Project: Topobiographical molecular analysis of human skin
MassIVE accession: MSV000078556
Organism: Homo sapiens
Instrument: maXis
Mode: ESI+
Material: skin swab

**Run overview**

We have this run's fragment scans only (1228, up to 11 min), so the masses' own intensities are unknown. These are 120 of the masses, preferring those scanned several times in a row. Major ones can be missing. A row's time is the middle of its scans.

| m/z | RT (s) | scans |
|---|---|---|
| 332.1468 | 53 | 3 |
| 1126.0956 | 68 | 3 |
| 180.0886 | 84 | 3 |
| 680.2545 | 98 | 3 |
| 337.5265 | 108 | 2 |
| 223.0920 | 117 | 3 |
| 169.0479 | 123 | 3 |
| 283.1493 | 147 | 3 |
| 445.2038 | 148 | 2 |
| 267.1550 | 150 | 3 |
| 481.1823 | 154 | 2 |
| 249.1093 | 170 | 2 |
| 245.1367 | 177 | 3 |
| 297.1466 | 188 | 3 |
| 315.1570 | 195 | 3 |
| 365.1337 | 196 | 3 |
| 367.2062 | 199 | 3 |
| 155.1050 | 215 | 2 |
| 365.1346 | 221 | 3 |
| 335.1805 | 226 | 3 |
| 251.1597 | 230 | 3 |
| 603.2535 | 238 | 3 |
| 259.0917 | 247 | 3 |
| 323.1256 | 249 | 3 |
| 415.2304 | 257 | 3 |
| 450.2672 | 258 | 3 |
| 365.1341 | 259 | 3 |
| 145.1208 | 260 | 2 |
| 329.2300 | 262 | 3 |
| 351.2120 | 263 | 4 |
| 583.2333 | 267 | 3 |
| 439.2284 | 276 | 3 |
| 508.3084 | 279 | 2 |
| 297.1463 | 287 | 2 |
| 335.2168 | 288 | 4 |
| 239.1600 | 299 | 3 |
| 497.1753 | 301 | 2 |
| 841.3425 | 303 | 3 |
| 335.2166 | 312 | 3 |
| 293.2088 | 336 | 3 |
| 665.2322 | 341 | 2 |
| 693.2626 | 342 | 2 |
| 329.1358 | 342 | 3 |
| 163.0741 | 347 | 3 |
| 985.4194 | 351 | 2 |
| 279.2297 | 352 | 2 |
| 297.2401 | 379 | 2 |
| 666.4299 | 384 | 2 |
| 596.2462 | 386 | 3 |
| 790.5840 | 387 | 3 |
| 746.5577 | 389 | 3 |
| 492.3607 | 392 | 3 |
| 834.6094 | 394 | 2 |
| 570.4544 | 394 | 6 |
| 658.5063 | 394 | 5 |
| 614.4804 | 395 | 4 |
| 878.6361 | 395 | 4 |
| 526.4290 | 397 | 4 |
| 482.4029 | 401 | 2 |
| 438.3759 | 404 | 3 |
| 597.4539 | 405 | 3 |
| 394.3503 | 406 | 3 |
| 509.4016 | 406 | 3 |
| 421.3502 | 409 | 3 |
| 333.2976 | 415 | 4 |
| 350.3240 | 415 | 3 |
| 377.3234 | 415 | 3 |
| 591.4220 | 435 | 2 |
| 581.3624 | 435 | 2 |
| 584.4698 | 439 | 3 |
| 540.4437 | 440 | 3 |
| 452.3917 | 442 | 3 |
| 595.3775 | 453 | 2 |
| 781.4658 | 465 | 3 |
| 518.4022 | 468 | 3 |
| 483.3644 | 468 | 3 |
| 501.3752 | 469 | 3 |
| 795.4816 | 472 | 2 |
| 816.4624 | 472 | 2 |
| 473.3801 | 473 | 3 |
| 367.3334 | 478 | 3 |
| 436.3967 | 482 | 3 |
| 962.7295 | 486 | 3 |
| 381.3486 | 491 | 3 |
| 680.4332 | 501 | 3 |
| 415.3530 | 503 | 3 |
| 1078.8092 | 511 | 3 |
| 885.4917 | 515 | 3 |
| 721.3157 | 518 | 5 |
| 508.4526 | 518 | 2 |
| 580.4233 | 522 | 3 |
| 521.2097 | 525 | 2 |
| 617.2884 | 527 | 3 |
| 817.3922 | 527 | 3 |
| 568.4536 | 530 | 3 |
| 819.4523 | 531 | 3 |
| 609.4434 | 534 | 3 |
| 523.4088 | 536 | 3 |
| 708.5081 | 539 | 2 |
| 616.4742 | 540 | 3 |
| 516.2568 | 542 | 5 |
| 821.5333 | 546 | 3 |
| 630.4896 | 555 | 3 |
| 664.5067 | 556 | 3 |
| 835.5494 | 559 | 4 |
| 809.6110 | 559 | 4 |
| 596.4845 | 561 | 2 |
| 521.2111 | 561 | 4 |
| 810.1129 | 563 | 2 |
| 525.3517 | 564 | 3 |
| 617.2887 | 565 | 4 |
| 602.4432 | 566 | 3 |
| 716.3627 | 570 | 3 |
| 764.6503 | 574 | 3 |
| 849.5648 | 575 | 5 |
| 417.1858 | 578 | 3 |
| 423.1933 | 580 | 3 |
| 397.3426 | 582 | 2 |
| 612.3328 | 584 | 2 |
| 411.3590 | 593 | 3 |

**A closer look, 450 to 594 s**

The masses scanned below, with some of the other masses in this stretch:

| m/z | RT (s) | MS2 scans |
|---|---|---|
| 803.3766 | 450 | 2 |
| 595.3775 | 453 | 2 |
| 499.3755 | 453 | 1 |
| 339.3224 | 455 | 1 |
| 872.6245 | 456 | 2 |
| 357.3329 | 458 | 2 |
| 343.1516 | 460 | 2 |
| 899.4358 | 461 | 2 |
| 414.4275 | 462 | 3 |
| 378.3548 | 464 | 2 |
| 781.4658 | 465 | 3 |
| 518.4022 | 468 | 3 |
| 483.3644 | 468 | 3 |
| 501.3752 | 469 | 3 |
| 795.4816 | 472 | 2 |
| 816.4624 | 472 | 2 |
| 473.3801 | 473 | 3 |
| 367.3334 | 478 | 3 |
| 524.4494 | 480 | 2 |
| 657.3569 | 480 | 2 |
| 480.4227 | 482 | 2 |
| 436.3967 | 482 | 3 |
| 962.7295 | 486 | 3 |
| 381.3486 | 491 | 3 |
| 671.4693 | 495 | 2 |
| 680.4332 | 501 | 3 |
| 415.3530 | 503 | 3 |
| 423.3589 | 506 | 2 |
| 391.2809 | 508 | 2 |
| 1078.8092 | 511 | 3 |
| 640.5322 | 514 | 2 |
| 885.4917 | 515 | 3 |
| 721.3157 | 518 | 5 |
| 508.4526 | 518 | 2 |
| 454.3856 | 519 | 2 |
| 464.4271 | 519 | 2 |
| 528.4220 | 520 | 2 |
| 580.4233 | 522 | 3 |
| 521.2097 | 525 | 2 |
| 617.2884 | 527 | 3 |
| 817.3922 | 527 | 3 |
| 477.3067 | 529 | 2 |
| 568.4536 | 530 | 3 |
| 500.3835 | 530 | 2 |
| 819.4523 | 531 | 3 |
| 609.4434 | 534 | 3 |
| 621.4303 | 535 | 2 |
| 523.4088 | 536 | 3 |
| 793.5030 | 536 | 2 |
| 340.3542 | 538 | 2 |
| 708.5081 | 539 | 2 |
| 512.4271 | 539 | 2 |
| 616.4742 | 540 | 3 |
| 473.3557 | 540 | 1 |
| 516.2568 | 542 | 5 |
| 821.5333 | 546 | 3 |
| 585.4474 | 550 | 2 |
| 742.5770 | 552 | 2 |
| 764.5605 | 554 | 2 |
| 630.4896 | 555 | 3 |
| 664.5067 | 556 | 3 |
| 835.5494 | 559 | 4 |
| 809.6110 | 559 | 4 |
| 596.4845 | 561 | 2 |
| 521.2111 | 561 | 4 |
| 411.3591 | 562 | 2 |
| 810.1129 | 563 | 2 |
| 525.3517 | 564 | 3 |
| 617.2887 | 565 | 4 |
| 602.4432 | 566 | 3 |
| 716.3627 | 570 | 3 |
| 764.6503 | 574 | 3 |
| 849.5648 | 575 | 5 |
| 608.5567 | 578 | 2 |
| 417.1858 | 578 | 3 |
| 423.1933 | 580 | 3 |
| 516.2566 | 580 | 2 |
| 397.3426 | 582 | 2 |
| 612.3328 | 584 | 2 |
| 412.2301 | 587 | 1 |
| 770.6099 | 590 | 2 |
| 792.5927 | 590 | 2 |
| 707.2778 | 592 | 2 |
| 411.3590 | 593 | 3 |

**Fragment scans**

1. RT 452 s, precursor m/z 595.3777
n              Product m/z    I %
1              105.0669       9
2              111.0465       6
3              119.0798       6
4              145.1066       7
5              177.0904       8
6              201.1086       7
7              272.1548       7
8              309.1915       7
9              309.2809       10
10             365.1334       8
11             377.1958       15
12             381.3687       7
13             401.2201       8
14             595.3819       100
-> Ion formula probably C31H56NaO9+. Another ion of the same compound would help confirm this. Estimated probability 0.71.
Peak assignments: 177.0904 = C11H13O2+; 201.1086 = C8H18NaO4+; 309.1915 = C14H29O7+; 377.1958 = C19H30NaO6+; 381.3687 = C25H49O2+; 595.3819 = C31H56NaO9+ (precursor)

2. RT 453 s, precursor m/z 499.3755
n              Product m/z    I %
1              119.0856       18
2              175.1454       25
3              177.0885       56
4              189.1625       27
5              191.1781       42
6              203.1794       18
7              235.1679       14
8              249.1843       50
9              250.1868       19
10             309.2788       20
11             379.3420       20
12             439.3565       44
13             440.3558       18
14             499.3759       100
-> Ion formula probably C32H51O4+. Estimated probability 0.63.
Peak assignments: 119.0856 = C9H11+; 175.1454 = C13H19+; 177.0885 = C11H13O2+; 189.1625 = C14H21+; 191.1781 = C14H23+; 203.1794 = C15H23+; 235.1679 = C15H23O2+; 249.1843 = C16H25O2+; 309.2788 = C20H37O2+; 439.3565 = C30H47O2+; 499.3759 = C32H51O4+ (precursor)

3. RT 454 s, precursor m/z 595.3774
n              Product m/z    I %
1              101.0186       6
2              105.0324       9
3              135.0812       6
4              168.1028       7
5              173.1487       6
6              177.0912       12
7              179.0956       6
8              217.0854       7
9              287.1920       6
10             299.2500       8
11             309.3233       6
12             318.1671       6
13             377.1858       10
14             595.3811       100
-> Ion formula probably C31H56NaO9+. Another ion of the same compound would help confirm this.

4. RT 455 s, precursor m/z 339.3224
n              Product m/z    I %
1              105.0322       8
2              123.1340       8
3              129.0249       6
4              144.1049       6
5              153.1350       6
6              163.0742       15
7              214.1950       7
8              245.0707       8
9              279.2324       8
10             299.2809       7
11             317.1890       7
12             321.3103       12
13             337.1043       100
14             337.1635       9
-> Ion formula probably C22H43O2+. A better scan would help confirm this. Much of the strong signal is not assigned to this ion.

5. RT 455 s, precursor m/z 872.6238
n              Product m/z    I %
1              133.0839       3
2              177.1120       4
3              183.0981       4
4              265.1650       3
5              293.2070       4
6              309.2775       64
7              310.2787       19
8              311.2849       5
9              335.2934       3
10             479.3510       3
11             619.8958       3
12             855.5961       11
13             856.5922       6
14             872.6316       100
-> C44H90NO15+; most likely C44H86O15 as [M+NH4]+. No structure assigned. A better scan would help confirm this. Estimated probability 0.74.
Candidates for C44H86O15 [M+NH4]+, with the chance of each: CCCCCCCCC=CCCCCCCCC(=O)OCCOCCOCCOCCOCCOCCOCCOCCOCCOCCOCCOCCOCCO (in silico) (0.14); not listed (0.86)
Peak assignments: 133.0839 = C6H13O3+; 177.1120 = C8H17O4+; 265.1650 = C12H25O6+; 293.2070 = C18H29O3+; 309.2775 = C20H37O2+; 335.2934 = C22H39O2+; 855.5961 = C44H87O15+; 856.5922 = C43H86NO15+; 872.6316 = C44H90NO15+ (precursor)

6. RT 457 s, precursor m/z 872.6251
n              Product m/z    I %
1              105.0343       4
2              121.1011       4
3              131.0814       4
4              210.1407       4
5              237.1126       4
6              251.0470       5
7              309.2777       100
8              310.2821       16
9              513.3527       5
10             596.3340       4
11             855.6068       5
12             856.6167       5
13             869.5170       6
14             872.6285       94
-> C44H90NO15+; most likely C44H86O15 as [M+NH4]+. No structure assigned. A better scan would help confirm this. Estimated probability 0.74.
Candidates for C44H86O15 [M+NH4]+, with the chance of each: CCCCCCCCC=CCCCCCCCC(=O)OCCOCCOCCOCCOCCOCCOCCOCCOCCOCCOCCOCCOCCO (in silico) (0.14); not listed (0.86)
Peak assignments: 121.1011 = C9H13+; 309.2777 = C20H37O2+; 855.6068 = C44H87O15+; 872.6285 = C44H90NO15+ (precursor)

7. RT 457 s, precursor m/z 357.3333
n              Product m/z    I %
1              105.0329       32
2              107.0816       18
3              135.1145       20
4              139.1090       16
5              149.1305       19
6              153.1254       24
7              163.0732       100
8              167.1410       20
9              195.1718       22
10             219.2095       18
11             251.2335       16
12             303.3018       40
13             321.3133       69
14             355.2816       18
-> C22H45O3+; most likely C22H44O3 as [M+H]+. No structure assigned.

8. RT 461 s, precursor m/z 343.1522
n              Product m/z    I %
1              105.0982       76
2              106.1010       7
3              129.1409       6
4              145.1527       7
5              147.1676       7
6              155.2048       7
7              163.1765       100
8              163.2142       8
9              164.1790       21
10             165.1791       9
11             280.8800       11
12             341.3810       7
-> Ion formula probably C20H23O5+. A better scan would help confirm this. Much of the strong signal is not assigned to this ion.

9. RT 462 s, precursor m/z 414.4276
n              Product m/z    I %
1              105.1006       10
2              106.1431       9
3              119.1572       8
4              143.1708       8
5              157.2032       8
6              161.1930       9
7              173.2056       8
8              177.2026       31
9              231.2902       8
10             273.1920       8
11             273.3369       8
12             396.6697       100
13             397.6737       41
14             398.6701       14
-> Ion formula probably C26H56NO2+. A better scan would help confirm this.

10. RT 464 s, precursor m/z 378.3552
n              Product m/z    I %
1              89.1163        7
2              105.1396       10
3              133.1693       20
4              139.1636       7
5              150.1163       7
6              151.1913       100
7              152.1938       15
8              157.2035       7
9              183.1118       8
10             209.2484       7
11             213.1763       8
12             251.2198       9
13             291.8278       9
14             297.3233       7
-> The ion is C21H48NO4+. A better scan would help confirm this. Much of the strong signal is not assigned to this ion.

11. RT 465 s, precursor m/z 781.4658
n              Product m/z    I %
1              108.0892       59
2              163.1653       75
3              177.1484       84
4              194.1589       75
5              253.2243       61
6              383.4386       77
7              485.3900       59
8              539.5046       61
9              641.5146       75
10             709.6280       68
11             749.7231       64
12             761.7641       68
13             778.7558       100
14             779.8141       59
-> Ion formula probably C40H70NaO13+. Another ion of the same compound would help confirm this.

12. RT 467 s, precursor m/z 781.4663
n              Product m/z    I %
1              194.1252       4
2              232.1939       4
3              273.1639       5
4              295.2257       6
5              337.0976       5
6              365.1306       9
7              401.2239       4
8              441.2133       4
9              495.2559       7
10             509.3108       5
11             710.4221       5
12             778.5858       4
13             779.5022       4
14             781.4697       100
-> C40H70NaO13+; most likely C40H70O13 as [M+Na]+. No structure assigned. Another ion of the same compound would help confirm this. Estimated probability 0.74.
Peak assignments: 441.2133 = C22H33O9+; 781.4697 = C40H70NaO13+ (precursor)

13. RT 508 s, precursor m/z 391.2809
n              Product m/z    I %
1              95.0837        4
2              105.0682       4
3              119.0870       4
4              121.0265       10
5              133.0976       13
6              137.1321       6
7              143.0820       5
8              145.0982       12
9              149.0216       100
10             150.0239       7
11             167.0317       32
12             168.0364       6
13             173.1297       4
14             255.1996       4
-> C24H39O4+; most likely C24H38O4 as [M+H]+. No structure assigned. Estimated probability 0.90. Likely class: Benzene and substituted derivatives.
Peak assignments: 105.0682 = C8H9+; 121.0265 = C7H5O2+; 137.1321 = C10H17+; 149.0216 = C8H5O3+; 167.0317 = C8H7O4+; 173.1297 = C13H17+

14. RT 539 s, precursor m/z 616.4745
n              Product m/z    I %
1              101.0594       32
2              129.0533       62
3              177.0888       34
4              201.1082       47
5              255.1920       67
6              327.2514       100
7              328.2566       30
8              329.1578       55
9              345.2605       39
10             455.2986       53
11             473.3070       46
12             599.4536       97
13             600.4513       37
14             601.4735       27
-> C34H66NO8+; most likely C34H62O8 as [M+NH4]+. No structure assigned. Estimated probability 0.93. Likely class: Fatty Acyls.
Peak assignments: 101.0594 = C5H9O2+; 129.0533 = C6H9O3+; 177.0888 = C11H13O2+; 255.1920 = C15H27O3+; 327.2514 = C19H35O4+; 329.1578 = C16H25O7+; 345.2605 = C19H37O5+; 473.3070 = C25H45O8+; 599.4536 = C34H63O8+

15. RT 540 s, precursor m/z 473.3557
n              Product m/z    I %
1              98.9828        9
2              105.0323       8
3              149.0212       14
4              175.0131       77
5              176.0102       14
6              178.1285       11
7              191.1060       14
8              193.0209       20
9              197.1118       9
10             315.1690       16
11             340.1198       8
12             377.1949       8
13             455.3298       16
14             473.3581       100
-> Ion formula probably C28H50NaO4+. Another ion of the same compound would help confirm this.

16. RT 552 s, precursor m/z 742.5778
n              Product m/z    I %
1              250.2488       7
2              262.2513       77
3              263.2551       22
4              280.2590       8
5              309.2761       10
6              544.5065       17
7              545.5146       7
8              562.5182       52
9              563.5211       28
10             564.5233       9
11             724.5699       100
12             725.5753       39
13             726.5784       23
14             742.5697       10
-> C42H80NO9+; most likely C42H79NO9 as [M+H]+. No structure assigned. Estimated probability 0.97. Likely class: Sphingolipids.
Peak assignments: 250.2488 = C17H32N+; 262.2513 = C18H32N+; 280.2590 = C18H34NO+; 309.2761 = C20H37O2+; 544.5065 = C36H66NO2+; 545.5146 = C33H69O5+; 562.5182 = C36H68NO3+; 563.5211 = C40H67O+; 724.5699 = C42H78NO8+; 742.5697 = C42H80NO9+ (precursor)

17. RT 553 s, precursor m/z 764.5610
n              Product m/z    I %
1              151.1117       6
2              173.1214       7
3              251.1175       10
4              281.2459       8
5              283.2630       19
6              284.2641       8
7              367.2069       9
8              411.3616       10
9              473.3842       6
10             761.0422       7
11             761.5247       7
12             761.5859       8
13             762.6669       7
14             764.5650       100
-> Elutes with scan 16, and together they fit one molecule, C42H79NO9, as [M+H]+ there and [M+Na]+ here. Lipid HexCer 36:2;O3 (C42H79NO9, [M+Na]+); chains and positions are not fixed. Another ion of the same compound would help confirm this. Estimated probability 0.91.
Peak assignments: 151.1117 = C10H15O+; 283.2630 = C18H35O2+; 473.3842 = C27H53O6+; 764.5650 = C42H79NNaO9+ (precursor)

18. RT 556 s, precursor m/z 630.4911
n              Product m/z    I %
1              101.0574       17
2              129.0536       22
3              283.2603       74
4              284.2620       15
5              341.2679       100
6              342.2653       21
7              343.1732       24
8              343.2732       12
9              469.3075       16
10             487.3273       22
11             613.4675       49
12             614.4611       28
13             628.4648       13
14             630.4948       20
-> The ion is C35H68NO8+. Estimated probability 0.93.
Peak assignments: 101.0574 = C5H9O2+; 129.0536 = C6H9O3+; 283.2603 = C18H35O2+; 341.2679 = C20H37O4+; 342.2653 = C19H36NO4+; 343.1732 = C17H27O7+; 487.3273 = C26H47O8+; 613.4675 = C35H65O8+; 614.4611 = C34H64NO8+; 630.4948 = C35H68NO8+ (precursor)

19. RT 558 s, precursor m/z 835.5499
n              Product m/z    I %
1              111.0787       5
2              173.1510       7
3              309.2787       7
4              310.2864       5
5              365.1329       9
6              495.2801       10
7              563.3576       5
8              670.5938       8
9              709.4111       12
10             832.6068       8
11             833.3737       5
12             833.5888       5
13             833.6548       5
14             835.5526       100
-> Ion formula probably C45H80NaO12+. Another ion of the same compound would help confirm this.

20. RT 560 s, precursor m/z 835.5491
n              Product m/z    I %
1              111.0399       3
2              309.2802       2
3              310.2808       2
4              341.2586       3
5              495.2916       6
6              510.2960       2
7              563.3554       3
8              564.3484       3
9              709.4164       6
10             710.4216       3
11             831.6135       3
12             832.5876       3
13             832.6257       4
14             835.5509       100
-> C45H80NaO12+; most likely C45H80O12 as [M+Na]+. No structure assigned. Another ion of the same compound would help confirm this. Estimated probability 0.73.
Peak assignments: 111.0399 = C4H8NaO2+; 309.2802 = C20H37O2+; 709.4164 = C36H62NaO12+; 835.5509 = C45H80NaO12+ (precursor)

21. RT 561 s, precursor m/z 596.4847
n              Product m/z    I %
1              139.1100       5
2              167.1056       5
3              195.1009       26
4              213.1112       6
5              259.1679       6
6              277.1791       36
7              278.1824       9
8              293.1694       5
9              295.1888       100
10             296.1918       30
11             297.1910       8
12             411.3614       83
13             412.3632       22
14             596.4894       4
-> C35H66NO6+; most likely C35H62O6 as [M+NH4]+. No structure assigned. A better scan would help confirm this. Estimated probability 0.80.
Peak assignments: 139.1100 = C9H15O+; 167.1056 = C10H15O2+; 195.1009 = C11H15O3+; 213.1112 = C11H17O4+; 259.1679 = C17H23O2+; 277.1791 = C17H25O3+; 295.1888 = C17H27O4+; 596.4894 = C35H66NO6+ (precursor)

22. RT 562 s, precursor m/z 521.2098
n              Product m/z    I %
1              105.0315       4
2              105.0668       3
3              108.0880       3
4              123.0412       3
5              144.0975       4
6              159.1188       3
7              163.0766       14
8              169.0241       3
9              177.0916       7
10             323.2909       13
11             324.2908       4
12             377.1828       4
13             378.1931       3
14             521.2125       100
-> Ion formula probably C28H34NaO8+. Another ion of the same compound would help confirm this.

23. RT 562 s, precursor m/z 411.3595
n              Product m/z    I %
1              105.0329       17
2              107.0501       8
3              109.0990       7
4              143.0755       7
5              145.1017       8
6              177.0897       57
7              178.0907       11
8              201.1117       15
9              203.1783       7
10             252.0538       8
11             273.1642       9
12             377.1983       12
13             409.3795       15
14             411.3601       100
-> Ion formula probably C29H47O+. May be an in-source fragment.

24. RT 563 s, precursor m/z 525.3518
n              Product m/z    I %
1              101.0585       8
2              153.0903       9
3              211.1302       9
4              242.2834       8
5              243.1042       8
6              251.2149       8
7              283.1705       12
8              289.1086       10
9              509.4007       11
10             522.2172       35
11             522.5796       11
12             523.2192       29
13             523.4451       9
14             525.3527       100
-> Ion formula probably C31H50NaO5+. Another ion of the same compound would help confirm this.

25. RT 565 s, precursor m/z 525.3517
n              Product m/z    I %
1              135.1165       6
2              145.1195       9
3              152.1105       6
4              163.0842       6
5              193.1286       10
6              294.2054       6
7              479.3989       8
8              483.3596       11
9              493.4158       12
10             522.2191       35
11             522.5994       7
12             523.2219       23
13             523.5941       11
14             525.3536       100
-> Ion formula probably C31H50NaO5+. Another ion of the same compound would help confirm this.

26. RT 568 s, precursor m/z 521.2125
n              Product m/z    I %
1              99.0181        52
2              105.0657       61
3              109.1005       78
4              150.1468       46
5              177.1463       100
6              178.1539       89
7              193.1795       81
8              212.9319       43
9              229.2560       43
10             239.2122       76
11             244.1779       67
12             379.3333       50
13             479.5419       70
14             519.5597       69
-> Ion formula probably C28H34NaO8+. Another ion of the same compound would help confirm this.

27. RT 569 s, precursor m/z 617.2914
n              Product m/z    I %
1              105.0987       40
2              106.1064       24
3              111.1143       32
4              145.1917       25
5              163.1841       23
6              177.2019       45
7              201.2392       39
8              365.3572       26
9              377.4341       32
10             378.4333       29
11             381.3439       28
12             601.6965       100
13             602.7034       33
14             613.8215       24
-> Ion formula probably C31H46NaO11+. Another ion of the same compound would help confirm this.

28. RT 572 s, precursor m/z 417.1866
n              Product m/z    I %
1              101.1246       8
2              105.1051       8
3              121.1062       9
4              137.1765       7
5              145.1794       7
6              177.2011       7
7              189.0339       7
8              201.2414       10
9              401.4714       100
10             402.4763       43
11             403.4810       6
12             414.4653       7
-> Ion formula probably C21H30NaO7+. Another ion of the same compound would help confirm this. Much of the strong signal is not assigned to this ion.

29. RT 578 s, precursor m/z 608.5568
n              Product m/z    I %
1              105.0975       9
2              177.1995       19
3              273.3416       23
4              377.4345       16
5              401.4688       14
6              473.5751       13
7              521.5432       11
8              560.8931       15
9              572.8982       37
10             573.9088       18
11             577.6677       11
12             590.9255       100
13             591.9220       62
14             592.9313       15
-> Reads as inorganic or metal-containing ion. Estimated probability 0.80.

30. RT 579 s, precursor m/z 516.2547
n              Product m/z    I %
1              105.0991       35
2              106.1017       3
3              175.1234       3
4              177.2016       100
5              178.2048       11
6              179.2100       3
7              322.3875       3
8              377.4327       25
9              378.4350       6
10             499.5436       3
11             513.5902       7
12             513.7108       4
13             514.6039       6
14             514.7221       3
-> Ion formula probably C28H38NO8+. A better scan would help confirm this. Much of the strong signal is not assigned to this ion.

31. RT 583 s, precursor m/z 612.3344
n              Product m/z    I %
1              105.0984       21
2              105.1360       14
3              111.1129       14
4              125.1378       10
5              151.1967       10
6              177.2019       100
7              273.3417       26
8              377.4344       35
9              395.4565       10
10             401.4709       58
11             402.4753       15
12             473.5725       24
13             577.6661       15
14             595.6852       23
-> Ion formula probably C31H50NO11+. A better scan would help confirm this. Much of the strong signal is not assigned to this ion.

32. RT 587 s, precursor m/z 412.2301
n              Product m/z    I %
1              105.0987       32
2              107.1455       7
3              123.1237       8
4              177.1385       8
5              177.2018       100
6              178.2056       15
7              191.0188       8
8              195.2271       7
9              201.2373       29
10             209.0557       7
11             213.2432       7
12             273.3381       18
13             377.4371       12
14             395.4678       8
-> Ion formula probably C21H34NO7+. A better scan would help confirm this. Much of the strong signal is not assigned to this ion.

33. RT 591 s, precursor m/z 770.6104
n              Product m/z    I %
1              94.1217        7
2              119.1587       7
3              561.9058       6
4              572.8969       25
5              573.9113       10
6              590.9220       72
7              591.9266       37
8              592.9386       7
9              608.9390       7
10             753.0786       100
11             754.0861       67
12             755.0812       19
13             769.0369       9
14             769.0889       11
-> The ion is C44H84NO9+. A better scan would help confirm this. Much of the strong signal is not assigned to this ion.

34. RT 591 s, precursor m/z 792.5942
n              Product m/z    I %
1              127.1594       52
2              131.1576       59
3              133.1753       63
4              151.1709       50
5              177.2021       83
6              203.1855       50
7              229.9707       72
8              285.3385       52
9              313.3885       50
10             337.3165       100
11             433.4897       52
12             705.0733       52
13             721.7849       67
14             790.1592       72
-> The ion is C44H83NNaO9+. Another ion of the same compound would help confirm this. Much of the strong signal is not assigned to this ion.

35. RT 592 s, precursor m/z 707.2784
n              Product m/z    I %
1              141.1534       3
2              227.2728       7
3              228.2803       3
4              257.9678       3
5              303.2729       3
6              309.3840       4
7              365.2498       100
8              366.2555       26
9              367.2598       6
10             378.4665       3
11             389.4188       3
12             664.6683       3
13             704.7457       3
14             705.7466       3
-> Ion formula probably C40H44NaO10+. Another ion of the same compound would help confirm this.

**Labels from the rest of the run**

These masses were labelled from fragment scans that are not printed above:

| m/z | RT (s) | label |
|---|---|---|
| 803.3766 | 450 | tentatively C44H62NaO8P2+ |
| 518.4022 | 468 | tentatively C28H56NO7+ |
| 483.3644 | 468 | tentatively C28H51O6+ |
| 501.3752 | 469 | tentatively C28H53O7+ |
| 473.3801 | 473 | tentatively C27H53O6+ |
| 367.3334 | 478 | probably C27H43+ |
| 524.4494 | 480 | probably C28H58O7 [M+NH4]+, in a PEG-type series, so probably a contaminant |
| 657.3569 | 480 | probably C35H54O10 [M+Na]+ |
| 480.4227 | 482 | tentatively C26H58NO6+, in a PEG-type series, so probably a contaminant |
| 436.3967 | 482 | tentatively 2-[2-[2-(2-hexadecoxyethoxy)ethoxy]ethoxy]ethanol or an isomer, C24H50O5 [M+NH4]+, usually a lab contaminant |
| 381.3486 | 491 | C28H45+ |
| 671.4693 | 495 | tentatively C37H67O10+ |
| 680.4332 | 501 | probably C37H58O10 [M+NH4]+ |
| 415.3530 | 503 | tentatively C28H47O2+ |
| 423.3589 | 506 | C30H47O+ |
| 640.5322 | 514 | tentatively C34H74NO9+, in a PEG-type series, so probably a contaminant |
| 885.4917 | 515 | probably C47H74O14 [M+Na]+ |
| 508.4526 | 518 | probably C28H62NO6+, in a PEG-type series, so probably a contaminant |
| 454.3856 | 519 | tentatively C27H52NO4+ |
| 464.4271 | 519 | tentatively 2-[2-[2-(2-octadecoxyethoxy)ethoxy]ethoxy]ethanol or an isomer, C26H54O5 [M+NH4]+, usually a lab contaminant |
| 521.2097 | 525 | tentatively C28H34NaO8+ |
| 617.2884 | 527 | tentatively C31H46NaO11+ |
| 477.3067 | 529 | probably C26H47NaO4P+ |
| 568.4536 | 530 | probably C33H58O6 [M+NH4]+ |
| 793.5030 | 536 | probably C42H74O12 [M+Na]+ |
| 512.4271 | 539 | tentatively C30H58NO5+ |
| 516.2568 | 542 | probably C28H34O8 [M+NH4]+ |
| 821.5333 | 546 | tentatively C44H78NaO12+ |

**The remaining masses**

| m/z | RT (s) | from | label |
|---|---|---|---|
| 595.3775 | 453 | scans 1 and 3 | tentatively C31H56NaO9+ |
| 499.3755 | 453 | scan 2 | tentatively C32H51O4+ |
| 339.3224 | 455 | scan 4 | tentatively C22H43O2+ (the spectrum may be mixed) |
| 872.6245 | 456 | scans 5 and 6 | probably C44H86O15 [M+NH4]+ |
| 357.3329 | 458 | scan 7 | probably C22H44O3 [M+H]+ |
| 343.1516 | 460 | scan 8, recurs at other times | tentatively C20H23O5+ (the spectrum may be mixed) (perhaps background, or a peak's tail) |
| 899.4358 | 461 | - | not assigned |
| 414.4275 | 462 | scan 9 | tentatively C26H56NO2+ |
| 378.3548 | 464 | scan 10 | probably C21H48NO4+ (the spectrum may be mixed) |
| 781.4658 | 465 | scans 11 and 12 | probably C40H70O13 [M+Na]+ |
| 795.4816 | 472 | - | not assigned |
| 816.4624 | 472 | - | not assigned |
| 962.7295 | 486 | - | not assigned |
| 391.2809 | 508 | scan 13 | probably C24H38O4 [M+H]+ |
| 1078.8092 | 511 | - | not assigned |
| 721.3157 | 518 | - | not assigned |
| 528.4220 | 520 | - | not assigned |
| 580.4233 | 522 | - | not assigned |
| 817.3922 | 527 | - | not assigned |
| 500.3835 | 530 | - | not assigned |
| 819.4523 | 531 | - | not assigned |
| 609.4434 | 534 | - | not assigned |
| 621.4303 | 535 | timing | probably [M+Na]+ of the molecule that gives 616.4742 (C34H62O8) |
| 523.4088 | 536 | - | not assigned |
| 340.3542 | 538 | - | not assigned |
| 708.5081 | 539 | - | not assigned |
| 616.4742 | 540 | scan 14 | probably C34H62O8 [M+NH4]+ |
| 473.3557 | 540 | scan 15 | tentatively C28H50NaO4+ |
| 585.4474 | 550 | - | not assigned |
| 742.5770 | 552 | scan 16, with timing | probably [M+H]+ of the molecule that gives 764.5605 (likely HexCer 36:2;O3) |
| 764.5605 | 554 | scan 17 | likely HexCer 36:2;O3, C42H79NO9 [M+Na]+ |
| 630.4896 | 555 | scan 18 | C35H68NO8+ |
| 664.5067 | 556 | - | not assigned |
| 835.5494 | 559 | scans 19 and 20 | probably C45H80O12 [M+Na]+ |
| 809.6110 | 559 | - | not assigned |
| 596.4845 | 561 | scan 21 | probably C35H62O6 [M+NH4]+ |
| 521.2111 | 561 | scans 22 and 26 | tentatively C28H34NaO8+ |
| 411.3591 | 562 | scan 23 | tentatively C29H47O+ |
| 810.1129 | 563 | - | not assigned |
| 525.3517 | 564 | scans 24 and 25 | tentatively C31H50NaO5+ |
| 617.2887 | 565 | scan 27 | tentatively C31H46NaO11+ |
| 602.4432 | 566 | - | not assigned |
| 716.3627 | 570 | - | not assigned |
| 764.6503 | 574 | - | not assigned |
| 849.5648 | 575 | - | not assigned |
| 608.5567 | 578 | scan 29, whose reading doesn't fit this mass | not assigned |
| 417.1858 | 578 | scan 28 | tentatively C21H30NaO7+ (the spectrum may be mixed) |
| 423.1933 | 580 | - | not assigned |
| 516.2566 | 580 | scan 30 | tentatively C28H38NO8+ (the spectrum may be mixed) |
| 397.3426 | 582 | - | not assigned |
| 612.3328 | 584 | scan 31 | tentatively C31H50NO11+ (the spectrum may be mixed) |
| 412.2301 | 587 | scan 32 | tentatively C21H34NO7+ (the spectrum may be mixed) |
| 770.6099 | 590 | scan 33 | probably C44H84NO9+ (the spectrum may be mixed) |
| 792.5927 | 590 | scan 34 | probably C44H83NNaO9+ (the spectrum may be mixed) |
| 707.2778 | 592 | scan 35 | tentatively C40H44NaO10+ |
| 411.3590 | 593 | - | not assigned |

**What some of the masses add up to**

- At 540 s, 2 masses probably come from one molecule, C34H62O8: 616.4742 [M+NH4]+ and 621.4303 [M+Na]+.
- At 554 s, 2 masses probably come from one molecule, likely HexCer 36:2;O3 (C42H79NO9): 764.5605 [M+Na]+ and 742.5770 [M+H]+.